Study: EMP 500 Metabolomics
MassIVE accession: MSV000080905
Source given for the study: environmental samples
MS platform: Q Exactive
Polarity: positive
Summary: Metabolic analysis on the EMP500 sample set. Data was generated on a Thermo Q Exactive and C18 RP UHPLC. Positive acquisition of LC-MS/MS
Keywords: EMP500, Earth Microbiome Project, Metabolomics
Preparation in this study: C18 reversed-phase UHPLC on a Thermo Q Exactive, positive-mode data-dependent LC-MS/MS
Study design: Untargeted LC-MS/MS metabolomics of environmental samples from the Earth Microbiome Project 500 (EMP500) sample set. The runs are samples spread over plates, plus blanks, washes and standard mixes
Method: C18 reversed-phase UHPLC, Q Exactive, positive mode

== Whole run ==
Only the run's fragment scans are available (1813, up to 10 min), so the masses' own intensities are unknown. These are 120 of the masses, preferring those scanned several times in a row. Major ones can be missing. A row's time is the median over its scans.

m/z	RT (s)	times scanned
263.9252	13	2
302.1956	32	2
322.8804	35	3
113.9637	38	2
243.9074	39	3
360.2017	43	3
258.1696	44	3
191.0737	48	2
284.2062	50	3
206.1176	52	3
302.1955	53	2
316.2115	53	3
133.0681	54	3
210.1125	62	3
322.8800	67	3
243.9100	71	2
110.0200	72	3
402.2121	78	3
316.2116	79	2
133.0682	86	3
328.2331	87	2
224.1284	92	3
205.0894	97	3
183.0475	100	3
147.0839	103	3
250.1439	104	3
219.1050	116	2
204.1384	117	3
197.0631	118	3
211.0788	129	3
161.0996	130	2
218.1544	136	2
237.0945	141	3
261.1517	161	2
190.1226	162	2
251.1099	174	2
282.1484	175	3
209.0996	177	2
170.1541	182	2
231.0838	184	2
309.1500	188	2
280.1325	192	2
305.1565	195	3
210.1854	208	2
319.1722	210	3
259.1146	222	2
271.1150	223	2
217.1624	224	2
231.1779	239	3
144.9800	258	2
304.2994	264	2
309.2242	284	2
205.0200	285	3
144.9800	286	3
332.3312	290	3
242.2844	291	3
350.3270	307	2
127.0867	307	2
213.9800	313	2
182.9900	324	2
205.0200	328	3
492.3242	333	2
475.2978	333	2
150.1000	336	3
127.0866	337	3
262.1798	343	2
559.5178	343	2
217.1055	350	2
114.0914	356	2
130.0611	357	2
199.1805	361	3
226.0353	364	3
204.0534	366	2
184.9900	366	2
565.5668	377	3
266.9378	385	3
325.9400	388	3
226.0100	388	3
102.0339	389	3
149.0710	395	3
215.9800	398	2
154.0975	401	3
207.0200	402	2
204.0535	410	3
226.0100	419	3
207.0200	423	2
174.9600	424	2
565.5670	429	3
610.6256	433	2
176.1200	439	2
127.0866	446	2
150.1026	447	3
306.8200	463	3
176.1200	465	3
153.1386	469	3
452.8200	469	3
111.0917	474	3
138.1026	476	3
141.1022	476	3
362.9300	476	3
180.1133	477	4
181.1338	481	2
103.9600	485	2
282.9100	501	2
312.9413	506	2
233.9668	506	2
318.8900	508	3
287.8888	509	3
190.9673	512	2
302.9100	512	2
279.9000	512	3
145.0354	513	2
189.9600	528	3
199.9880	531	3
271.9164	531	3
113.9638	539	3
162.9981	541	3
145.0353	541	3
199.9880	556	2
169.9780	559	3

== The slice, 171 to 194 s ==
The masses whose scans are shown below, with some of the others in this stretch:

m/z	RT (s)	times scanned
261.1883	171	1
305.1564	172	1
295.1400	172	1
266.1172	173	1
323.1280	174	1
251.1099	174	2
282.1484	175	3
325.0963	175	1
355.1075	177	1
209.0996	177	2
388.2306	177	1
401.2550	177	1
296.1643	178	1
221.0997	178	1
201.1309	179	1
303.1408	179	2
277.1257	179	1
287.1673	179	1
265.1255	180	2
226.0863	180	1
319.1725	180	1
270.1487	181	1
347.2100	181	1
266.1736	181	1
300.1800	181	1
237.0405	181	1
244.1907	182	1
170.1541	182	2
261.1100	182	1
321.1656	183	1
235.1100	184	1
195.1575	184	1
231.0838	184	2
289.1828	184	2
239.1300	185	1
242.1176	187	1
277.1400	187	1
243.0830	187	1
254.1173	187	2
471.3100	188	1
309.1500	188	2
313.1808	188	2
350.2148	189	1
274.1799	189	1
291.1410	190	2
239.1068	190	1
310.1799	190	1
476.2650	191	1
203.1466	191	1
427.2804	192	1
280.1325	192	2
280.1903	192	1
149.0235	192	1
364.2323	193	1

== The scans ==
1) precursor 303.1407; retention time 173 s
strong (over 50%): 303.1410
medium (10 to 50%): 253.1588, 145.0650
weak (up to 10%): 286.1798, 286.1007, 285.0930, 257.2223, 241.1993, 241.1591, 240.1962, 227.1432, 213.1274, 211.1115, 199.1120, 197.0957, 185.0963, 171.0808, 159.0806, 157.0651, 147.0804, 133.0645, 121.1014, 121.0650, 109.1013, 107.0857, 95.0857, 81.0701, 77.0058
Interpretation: Reads as calcium adduct ion (CaC12H27N2O2S+).

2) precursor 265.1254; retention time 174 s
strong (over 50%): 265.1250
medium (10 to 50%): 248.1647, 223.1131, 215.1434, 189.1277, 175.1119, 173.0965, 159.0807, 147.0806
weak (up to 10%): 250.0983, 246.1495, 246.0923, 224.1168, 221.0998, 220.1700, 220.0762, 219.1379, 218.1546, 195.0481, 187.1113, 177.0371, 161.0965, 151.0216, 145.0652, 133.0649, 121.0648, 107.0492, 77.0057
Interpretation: Assigned ions: 215.1434 C15H19O+, 189.1277 C13H17O+, 175.1119 C12H15O+, 147.0806 C10H11O+. Tentative composition C15H21O2S+.

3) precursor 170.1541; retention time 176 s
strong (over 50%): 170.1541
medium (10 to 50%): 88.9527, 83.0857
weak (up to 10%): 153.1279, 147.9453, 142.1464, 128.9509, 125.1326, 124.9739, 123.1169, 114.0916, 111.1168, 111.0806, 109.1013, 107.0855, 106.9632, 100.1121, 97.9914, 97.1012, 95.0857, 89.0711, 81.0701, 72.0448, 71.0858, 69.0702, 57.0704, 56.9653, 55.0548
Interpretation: Fragment formulas: 100.1121 C6H14N+, 83.0857 C6H11+, 72.0448 C3H6NO+, 69.0702 C5H9+. Likely formula C10H19NO ([M+H]+, ion C10H20NO+).

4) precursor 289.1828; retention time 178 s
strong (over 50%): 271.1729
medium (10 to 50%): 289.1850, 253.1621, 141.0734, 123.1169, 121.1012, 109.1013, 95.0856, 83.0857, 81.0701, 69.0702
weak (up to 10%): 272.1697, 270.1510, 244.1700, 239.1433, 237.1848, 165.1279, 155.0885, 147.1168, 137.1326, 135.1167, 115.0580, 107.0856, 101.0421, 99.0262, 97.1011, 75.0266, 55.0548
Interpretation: Assigned product ions: 271.1729 C15H27O2S+, 123.1169 C9H15+. Tentative composition C15H29O3S+.

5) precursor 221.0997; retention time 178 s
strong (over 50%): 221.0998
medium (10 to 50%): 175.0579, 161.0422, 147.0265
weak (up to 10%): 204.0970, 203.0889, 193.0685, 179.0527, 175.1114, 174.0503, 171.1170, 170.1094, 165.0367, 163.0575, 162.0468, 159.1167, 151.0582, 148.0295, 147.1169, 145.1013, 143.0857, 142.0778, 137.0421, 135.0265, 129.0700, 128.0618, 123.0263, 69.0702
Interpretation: Fragment formulas: 203.0889 C13H15S+, 175.0579 C11H11S+, 161.0422 C10H9S+, 147.0265 C9H7S+. The ion is C13H17OS+.

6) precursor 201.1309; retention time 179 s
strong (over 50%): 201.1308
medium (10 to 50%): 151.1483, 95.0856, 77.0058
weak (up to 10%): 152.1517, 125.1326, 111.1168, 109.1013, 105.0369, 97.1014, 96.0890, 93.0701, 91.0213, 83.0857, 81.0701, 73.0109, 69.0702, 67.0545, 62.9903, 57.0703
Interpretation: Fragments: 151.1483 C11H19+, 109.1013 C8H13+, 95.0856 C7H11+, 81.0701 C6H9+, 77.0058 C2H5OS+, 69.0702 C5H9+. The ion is C11H21OS+.

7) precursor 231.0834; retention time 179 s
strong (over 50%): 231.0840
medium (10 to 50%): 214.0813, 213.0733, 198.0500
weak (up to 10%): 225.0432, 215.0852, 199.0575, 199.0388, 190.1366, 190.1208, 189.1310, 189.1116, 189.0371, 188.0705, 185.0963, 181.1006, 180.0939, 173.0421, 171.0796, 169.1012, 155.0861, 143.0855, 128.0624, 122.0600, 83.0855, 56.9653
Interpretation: Fragments: 213.0733 C14H13S+, 199.0575 C13H11S+, 189.0371 C11H9OS+. Likely formula C14H14OS ([M+H]+, ion C14H15OS+).

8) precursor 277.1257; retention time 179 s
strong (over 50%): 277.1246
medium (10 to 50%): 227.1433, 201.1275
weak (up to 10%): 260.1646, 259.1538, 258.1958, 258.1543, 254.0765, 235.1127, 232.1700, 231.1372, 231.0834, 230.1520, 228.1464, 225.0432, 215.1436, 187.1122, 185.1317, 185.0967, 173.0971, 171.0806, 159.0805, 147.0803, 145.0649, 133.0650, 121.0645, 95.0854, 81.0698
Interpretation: Peaks explained: 227.1433 C16H19O+, 201.1275 C14H17O+. Tentative composition C16H21O2S+.

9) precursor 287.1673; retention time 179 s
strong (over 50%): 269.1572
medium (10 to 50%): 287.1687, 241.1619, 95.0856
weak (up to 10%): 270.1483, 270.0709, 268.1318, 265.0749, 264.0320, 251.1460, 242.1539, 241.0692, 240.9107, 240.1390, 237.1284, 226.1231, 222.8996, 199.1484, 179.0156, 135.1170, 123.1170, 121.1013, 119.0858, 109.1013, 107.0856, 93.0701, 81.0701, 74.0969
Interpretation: Fragments: 269.1572 C15H25O2S+, 241.1619 C14H25OS+, 95.0856 C7H11+. Likely formula C15H26O3S ([M+H]+, ion C15H27O3S+).
Possible structures for C15H26O3S [M+H]+ (probability): 4-hydroxy-3-(1-hydroxyethyl)-5-methyl-5-octylthiophen-2-one, CCCCCCCCC1(C)SC(=O)C(C(C)O)=C1O 29%; none of these 71%

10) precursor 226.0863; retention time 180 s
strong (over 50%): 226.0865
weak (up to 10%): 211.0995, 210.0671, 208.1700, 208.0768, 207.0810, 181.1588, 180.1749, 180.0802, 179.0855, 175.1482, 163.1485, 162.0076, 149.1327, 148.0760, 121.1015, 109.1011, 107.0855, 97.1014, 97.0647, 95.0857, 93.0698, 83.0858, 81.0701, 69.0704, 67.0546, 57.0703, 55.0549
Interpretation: Assigned ions: 208.0768 C14H10NO+, 180.0802 C13H10N+, 67.0546 C5H7+, 55.0549 C4H7+. Tentative composition C14H12NO2+.

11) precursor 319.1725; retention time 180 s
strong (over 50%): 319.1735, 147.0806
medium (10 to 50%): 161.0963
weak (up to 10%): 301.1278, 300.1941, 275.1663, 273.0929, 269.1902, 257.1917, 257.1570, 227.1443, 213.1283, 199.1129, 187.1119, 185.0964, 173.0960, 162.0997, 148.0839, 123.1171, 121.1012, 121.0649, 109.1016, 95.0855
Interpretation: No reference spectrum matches. Formula candidates: C19H27O2S+, score 0.13. By mass alone: 109.1016 C8H13+, 95.0855 C7H11+.

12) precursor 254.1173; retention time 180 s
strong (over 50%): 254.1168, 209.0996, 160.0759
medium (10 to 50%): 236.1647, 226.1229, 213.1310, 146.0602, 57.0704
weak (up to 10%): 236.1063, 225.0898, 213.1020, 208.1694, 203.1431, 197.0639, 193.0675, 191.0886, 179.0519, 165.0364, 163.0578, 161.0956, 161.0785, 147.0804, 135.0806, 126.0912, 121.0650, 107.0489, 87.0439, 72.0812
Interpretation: Peaks explained: 226.1229 C15H16NO+, 161.0956 C11H13O+, 160.0759 C10H10NO+, 146.0602 C9H8NO+, 135.0806 C9H11O+, 57.0704 C4H9+. Likely formula C16H15NO2 ([M+H]+, ion C16H16NO2+).

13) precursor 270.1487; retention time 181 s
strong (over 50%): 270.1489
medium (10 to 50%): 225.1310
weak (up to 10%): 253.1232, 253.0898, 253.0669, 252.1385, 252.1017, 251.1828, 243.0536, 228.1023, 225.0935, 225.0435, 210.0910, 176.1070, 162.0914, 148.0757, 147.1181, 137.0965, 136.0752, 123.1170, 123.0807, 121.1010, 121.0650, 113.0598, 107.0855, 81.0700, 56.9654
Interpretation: Likely formula C17H19NO2 ([M+H]+, ion C17H20NO2+).

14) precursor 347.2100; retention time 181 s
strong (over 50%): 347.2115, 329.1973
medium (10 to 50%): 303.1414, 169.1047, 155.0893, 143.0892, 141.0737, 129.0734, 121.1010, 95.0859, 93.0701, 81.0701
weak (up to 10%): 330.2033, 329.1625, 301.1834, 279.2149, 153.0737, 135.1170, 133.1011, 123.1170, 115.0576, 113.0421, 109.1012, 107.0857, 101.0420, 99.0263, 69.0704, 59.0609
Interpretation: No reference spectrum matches. No confident formula. By mass alone: 121.1010 C9H13+, 109.1012 C8H13+, 95.0859 C7H11+, 93.0701 C7H9+, 81.0701 C6H9+.

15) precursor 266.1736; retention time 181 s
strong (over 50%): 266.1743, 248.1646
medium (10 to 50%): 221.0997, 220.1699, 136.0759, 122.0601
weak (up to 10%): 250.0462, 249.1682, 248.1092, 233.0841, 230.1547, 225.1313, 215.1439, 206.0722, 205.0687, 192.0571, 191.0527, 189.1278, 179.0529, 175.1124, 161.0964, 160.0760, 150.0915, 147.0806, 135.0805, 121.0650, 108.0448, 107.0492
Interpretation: Assigned ions: 248.1646 C15H22NO2+, 220.1699 C14H22NO+, 136.0759 C8H10NO+. Likely formula C15H23NO3 ([M+H]+, ion C15H24NO3+).

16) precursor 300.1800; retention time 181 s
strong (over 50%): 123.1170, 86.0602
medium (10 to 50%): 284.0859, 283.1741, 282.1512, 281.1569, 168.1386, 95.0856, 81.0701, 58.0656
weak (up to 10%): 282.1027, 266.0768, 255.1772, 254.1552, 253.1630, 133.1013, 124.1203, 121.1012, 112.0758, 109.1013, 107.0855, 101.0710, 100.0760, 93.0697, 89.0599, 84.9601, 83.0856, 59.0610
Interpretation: Assigned product ions: 168.1386 C10H18NO+, 123.1170 C9H15+, 95.0856 C7H11+, 86.0602 C4H8NO+, 81.0701 C6H9+, 58.0656 C3H8N+. Tentative composition C15H26NO5+.

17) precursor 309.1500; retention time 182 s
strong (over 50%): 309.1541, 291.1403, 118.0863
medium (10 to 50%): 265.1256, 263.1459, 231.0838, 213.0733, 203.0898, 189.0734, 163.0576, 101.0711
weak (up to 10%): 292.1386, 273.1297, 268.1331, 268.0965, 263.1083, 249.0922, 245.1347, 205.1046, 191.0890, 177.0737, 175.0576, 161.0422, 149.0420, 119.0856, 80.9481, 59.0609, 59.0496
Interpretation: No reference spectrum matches. No confident formula. Precursor loses H2O to 291.1403. By mass alone: 101.0711 C4H9N2O+, 59.0609 C2H7N2+, 59.0496 C3H7O+.

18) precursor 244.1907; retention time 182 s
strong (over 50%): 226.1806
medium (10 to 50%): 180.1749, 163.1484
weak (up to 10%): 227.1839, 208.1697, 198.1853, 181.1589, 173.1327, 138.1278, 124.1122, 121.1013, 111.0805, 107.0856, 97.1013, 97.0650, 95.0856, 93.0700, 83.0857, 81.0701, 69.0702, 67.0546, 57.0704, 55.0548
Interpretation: Assigned ions: 226.1806 C13H24NO2+, 180.1749 C12H22N+, 163.1484 C12H19+, 81.0701 C6H9+. Likely formula C13H25NO3 ([M+H]+, ion C13H26NO3+). Class: Fatty Acyls.
Possible structures for C13H25NO3 [M+H]+ (probability): 13-amino-13-oxotridecanoic acid, NC(=O)CCCCCCCCCCCC(=O)O (in silico) 21%; none of these 79%

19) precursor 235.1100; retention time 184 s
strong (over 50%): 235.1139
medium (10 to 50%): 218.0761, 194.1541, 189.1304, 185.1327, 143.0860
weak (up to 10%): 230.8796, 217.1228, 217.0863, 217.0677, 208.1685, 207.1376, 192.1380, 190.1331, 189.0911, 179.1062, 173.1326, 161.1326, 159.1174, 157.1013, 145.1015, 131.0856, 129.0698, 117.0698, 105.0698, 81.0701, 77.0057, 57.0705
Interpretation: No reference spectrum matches. No confident formula. By mass alone: 159.1174 C12H15+, 145.1015 C11H13+, 143.0860 C11H11+, 129.0698 C10H9+, 117.0698 C9H9+.

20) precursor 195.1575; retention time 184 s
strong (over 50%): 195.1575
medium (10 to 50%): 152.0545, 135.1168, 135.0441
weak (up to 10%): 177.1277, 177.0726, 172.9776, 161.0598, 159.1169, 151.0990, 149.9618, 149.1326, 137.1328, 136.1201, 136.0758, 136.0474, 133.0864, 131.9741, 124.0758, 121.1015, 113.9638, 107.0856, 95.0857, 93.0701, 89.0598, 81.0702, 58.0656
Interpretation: The ion is C12H20NO+. The selected precursor is its M+1 isotope peak.

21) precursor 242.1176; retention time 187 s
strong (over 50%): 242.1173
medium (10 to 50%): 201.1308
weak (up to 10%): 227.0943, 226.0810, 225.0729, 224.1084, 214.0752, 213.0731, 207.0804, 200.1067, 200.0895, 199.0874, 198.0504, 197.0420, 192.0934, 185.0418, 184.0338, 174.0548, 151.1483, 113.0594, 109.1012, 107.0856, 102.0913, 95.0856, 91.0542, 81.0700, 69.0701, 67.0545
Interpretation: Fragments: 95.0856 C7H11+, 81.0700 C6H9+. Tentative composition C15H16NO2+.

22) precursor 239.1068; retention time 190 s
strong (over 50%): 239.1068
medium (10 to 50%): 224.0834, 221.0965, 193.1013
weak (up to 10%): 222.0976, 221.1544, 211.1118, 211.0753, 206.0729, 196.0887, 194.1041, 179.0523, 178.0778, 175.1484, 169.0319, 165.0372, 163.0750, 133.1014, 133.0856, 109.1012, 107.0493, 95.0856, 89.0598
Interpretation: Tentative composition C16H15O2+. This spectrum alone may not be enough to confirm it.

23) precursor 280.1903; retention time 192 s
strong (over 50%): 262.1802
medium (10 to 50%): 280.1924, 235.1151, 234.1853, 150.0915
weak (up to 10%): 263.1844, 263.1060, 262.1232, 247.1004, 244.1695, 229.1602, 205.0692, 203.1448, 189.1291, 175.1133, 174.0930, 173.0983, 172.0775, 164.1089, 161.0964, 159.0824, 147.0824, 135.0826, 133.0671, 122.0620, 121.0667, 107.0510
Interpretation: Assigned ions: 262.1802 C16H24NO2+, 234.1853 C15H24NO+, 150.0915 C9H12NO+. Likely formula C16H25NO3 ([M+H]+, ion C16H26NO3+).

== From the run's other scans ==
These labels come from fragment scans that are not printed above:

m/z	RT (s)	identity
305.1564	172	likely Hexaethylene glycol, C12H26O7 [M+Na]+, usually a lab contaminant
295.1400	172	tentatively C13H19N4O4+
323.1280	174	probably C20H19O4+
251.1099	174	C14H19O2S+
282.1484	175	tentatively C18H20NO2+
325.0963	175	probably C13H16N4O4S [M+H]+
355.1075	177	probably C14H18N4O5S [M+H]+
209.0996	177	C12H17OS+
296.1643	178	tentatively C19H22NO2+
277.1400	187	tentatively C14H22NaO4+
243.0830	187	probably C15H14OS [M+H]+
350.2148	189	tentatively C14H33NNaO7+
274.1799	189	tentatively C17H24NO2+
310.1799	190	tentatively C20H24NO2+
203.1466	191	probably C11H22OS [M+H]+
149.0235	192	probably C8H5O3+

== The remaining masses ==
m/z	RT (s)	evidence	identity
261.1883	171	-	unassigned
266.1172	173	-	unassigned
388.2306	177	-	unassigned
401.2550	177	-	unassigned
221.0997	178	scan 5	C13H17OS+
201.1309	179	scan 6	C11H21OS+
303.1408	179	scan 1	probably a calcium adduct ion
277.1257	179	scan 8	tentatively C16H21O2S+
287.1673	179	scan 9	probably C15H26O3S [M+H]+
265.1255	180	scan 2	tentatively C15H21O2S+
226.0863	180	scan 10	tentatively C14H12NO2+
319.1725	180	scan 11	unassigned
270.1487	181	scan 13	probably C17H19NO2 [M+H]+
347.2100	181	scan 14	unassigned
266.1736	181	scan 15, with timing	probably C15H23NO3 [M+H]+, though it may just be [M+Na]+ of the molecule that gives 244.1907 (C13H25NO3)
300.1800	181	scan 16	tentatively C15H26NO5+
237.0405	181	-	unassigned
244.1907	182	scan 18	probably C13H25NO3 [M+H]+
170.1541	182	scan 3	probably C10H19NO [M+H]+
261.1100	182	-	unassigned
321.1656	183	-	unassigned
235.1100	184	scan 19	unassigned
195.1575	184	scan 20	perhaps an isotope peak of C12H20NO+
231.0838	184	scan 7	probably C14H14OS [M+H]+
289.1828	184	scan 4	tentatively C15H29O3S+
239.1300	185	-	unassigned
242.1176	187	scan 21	tentatively C15H16NO2+
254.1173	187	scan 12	probably C16H15NO2 [M+H]+
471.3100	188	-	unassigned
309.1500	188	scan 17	unassigned
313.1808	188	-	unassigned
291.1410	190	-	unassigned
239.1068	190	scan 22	tentatively C16H15O2+
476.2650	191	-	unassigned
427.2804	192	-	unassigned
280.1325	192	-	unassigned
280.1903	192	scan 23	probably C16H25NO3 [M+H]+
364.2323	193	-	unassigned